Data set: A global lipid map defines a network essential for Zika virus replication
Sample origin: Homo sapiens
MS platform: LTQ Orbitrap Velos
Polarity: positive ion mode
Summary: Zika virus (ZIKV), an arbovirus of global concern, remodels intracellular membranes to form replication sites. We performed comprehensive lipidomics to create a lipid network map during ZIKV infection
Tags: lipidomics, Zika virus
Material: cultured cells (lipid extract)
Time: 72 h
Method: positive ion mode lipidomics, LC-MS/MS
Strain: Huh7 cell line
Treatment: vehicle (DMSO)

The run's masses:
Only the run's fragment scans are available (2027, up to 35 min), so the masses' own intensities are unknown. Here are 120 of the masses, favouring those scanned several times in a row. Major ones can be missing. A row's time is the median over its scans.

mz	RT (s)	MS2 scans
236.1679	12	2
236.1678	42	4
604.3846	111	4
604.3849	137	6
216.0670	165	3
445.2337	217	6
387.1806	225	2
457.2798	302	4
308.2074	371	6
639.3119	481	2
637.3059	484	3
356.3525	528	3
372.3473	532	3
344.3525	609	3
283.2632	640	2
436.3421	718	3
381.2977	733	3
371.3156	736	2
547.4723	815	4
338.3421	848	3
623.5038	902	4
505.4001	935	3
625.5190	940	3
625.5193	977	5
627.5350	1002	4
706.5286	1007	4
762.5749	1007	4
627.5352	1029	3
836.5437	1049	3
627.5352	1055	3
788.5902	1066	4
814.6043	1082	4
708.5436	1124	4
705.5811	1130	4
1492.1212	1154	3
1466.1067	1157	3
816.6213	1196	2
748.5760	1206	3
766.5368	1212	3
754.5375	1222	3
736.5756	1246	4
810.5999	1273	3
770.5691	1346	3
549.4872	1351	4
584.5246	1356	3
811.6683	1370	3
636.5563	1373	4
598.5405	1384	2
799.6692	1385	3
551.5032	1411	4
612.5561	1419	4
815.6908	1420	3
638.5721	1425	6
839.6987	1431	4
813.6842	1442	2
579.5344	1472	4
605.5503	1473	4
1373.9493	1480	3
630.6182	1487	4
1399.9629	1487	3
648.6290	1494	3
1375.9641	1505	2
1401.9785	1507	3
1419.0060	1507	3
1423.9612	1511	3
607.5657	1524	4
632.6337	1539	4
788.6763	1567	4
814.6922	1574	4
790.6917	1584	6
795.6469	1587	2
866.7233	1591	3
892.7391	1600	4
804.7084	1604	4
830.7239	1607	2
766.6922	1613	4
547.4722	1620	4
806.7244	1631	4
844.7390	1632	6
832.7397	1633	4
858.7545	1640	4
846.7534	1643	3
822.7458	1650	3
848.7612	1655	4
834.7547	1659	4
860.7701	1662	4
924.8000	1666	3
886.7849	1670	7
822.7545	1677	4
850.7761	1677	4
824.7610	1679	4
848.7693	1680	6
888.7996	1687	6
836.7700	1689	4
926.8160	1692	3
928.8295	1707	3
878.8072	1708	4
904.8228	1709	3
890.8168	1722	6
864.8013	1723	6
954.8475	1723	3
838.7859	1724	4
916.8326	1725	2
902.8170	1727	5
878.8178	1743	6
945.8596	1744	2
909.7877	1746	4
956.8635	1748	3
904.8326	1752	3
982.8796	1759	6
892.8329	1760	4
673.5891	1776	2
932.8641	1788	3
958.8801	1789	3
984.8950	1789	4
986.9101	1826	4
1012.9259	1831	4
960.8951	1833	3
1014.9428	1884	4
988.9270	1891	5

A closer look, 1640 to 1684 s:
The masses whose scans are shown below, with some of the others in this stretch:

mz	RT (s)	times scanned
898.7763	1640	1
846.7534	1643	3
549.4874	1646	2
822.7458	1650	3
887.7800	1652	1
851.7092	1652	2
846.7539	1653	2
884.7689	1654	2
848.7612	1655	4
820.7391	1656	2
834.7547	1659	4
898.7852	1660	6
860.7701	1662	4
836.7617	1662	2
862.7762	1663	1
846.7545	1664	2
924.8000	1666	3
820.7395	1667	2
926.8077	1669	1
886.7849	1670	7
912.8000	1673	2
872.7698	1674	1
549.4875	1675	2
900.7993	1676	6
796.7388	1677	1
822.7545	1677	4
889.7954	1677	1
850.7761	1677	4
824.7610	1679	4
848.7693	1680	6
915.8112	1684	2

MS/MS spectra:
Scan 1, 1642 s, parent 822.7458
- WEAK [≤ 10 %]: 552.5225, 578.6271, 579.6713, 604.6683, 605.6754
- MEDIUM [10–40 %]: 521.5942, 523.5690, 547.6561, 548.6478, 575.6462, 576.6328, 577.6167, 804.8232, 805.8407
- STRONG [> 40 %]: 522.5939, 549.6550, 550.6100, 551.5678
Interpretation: The ion is C51H98NO6+. What was isolated is the M+2 isotope of that ion.

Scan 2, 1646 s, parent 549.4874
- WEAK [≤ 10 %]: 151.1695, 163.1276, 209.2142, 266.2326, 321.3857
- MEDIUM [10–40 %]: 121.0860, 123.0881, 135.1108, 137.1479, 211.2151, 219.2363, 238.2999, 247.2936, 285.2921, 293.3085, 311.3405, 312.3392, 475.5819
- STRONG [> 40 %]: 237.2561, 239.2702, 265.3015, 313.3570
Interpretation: The ion is C35H65O4+. This scan alone may not settle the call. Some main peaks are unassigned, so the spectrum may be mixed.

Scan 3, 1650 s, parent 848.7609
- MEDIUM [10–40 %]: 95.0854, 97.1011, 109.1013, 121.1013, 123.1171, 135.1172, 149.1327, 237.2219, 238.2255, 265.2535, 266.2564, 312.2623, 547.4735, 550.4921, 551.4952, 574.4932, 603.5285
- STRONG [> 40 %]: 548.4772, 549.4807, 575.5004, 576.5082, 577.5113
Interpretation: The ion is C53H100NO6+. What was isolated is the M+2 isotope of that ion.

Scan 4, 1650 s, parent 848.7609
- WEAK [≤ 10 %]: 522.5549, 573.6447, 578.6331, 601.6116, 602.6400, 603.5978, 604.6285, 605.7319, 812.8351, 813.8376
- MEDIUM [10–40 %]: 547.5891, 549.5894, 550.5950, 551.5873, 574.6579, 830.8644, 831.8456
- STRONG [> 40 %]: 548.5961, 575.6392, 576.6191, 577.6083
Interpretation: The ion is C53H100NO6+. What was isolated is the M+2 isotope of that ion.

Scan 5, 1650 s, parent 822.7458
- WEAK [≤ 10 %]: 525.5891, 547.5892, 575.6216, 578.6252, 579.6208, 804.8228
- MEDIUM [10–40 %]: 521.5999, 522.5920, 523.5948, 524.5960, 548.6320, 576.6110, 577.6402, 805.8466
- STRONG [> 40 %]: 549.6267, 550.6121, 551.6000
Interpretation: The ion is C51H98NO6+. What was isolated is the M+2 isotope of that ion.

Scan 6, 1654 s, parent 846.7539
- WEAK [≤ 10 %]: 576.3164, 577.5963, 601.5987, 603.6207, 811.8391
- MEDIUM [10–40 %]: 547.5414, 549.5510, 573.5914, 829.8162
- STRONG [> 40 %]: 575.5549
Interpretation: Tentative composition C53H100NO6+. This scan alone may not settle the call. Some main peaks are unassigned, so the spectrum may be mixed.

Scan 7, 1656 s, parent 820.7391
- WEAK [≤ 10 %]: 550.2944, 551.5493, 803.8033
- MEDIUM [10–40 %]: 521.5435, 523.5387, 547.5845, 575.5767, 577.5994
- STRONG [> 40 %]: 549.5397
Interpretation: The ion is C51H98NO6+. This scan alone may not settle the call. Some main peaks are unassigned, so the spectrum may be mixed.

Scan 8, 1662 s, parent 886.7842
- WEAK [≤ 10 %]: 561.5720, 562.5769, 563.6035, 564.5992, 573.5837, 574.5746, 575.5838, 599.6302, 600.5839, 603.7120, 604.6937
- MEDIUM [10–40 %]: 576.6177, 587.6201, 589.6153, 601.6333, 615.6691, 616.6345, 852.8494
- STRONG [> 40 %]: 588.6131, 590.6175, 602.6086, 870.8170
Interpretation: Tentative composition C56H104NO6+. This scan alone may not settle the call.

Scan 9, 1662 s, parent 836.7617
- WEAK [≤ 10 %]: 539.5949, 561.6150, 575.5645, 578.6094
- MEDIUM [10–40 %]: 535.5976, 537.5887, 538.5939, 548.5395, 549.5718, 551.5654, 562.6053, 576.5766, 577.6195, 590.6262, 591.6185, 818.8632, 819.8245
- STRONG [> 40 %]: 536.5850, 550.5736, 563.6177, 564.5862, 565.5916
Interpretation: Tentative composition C52H100NO6+. What was isolated is the M+2 isotope of that ion.

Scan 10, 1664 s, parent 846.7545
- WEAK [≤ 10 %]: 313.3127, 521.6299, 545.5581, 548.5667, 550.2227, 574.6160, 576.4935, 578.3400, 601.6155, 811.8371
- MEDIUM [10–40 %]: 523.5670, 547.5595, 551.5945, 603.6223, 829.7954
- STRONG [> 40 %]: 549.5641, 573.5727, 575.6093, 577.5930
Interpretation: Tentative composition C53H100NO6+.

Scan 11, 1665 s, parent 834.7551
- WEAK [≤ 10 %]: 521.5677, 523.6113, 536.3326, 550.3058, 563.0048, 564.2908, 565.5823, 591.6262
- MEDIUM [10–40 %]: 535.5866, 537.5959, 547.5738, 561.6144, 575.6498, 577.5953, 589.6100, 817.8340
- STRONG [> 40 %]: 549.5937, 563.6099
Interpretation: The ion is C52H100NO6+. This scan alone may not settle the call.

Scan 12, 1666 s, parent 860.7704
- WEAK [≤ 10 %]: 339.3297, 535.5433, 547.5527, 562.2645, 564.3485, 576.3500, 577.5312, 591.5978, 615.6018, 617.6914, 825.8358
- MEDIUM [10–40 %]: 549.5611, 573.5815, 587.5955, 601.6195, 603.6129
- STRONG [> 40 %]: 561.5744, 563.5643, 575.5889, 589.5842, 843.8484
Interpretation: Tentative composition C54H102NO6+.

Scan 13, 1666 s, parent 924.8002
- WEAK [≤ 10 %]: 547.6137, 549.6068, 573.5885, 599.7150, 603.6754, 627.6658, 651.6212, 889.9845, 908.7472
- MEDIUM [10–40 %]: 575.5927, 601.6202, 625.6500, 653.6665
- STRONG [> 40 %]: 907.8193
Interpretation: Tentative composition C59H106NO6+. Some main peaks are unassigned, so the spectrum may be mixed.

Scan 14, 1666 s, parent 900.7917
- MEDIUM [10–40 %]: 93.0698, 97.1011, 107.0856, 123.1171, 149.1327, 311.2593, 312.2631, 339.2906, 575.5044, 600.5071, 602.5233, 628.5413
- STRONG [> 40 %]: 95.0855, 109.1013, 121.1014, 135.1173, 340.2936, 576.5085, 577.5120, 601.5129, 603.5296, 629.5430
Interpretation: Tentative composition C57H104NO6+. What was isolated is the M+2 isotope of that ion.

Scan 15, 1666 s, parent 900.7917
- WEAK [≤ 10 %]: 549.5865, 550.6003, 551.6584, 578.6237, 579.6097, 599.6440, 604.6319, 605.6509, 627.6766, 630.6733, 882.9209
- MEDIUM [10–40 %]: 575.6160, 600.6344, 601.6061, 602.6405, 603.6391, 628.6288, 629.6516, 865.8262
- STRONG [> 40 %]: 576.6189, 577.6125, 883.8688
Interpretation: Tentative composition C57H104NO6+. What was isolated is the M+2 isotope of that ion.

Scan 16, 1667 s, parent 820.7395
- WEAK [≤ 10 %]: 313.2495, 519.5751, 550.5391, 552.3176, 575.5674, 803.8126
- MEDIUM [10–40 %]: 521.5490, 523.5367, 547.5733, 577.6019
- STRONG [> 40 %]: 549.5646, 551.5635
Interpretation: The ion is C51H98NO6+. This scan alone may not settle the call.

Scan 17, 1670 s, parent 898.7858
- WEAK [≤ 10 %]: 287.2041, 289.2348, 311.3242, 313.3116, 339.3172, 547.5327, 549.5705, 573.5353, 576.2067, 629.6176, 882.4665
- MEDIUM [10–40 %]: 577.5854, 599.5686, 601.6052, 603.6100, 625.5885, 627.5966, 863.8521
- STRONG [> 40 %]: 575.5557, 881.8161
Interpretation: The ion is C57H104NO6+.

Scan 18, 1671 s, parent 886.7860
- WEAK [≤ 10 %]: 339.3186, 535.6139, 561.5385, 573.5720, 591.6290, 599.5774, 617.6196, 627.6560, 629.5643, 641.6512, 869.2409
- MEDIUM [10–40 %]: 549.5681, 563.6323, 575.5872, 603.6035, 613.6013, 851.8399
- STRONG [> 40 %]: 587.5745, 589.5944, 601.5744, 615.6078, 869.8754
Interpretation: Tentative composition C56H104NO6+.

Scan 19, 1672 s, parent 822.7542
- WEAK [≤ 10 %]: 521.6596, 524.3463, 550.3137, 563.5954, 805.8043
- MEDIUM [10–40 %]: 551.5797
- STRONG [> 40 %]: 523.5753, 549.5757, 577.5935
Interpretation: The ion is C51H100NO6+. This scan alone may not settle the call.

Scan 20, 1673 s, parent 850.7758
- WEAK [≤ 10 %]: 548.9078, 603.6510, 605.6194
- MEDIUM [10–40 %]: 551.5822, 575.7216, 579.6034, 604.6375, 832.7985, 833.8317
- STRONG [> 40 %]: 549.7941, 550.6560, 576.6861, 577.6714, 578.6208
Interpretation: Tentative composition C53H102NO6+. What was isolated is the M+2 isotope of that ion.

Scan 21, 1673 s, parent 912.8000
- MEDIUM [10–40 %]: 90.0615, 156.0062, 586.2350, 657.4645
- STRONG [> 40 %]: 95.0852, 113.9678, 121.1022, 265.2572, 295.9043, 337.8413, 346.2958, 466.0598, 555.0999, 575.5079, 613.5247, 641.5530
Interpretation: The ion is C58H106NO6+.

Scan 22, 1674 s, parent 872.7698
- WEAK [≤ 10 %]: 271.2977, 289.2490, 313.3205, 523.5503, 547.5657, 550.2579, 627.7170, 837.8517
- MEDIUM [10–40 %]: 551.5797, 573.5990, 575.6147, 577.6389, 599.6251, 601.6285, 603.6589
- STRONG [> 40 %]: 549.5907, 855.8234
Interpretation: Tentative composition C55H102NO6+.

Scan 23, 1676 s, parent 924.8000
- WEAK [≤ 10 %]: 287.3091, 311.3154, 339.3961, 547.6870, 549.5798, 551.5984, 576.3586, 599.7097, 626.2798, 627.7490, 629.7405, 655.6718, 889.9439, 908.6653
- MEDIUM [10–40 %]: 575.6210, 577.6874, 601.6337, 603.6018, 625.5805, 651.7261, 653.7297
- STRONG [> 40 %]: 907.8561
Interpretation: Tentative composition C59H106NO6+.

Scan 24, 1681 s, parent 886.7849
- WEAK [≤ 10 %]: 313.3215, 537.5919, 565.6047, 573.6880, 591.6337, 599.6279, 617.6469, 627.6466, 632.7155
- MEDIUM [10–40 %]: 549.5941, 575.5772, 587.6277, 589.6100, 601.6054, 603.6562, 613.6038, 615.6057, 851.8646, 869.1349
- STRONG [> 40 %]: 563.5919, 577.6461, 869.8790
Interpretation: Tentative composition C56H104NO6+.

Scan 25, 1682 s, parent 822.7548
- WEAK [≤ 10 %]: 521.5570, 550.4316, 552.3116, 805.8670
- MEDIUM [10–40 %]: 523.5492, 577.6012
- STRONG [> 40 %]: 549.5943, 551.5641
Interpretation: Tentative composition C51H100NO6+. This scan alone may not settle the call.

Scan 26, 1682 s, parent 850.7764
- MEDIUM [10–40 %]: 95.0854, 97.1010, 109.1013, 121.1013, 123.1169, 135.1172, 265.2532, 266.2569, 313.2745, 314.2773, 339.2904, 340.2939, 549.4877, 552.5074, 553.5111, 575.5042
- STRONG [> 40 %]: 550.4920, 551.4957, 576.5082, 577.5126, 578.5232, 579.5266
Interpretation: The ion is C53H102NO6+. What was isolated is the M+2 isotope of that ion.

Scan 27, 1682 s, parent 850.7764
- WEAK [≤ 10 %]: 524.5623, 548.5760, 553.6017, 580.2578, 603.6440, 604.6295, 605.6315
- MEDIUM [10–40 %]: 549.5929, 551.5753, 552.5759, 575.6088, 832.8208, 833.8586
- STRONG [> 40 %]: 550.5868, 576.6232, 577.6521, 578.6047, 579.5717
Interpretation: Tentative composition C53H102NO6+. What was isolated is the M+2 isotope of that ion.

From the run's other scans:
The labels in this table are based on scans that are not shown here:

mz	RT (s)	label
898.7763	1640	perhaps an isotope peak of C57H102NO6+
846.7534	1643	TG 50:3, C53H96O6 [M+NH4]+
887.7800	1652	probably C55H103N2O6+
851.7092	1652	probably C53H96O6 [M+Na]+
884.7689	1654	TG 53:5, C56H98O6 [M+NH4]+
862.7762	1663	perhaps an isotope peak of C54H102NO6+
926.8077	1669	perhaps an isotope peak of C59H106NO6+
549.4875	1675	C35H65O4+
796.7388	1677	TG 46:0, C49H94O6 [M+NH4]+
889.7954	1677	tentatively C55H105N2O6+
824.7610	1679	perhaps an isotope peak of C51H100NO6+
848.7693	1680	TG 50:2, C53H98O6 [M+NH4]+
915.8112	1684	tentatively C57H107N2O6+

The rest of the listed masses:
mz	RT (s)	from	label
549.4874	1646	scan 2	probably C35H65O4+ (the spectrum may be mixed)
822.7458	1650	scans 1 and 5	perhaps an isotope peak of C51H98NO6+
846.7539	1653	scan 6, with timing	probably [M+NH4]+ of the molecule that gives 851.7092 (C53H96O6)
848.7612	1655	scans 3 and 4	perhaps an isotope peak of C53H100NO6+
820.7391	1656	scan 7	probably C51H98NO6+ (the spectrum may be mixed)
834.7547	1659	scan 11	probably C52H100NO6+
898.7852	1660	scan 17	probably C57H104NO6+
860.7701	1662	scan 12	tentatively C54H102NO6+
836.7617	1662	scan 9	perhaps an isotope peak of C52H100NO6+
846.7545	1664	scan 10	tentatively C53H100NO6+
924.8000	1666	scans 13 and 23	tentatively C59H106NO6+ (the spectrum may be mixed)
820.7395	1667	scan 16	probably C51H98NO6+
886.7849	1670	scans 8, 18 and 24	tentatively C56H104NO6+
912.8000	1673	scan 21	probably C58H106NO6+
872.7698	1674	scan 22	tentatively C55H102NO6+
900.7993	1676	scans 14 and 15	perhaps an isotope peak of C57H104NO6+
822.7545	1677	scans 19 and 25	probably C51H100NO6+
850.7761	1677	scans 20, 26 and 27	perhaps an isotope peak of C53H102NO6+

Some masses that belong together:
- At 1652 s, 2 masses probably come from one molecule, C53H96O6: 851.7092 [M+Na]+ and 846.7539 [M+NH4]+.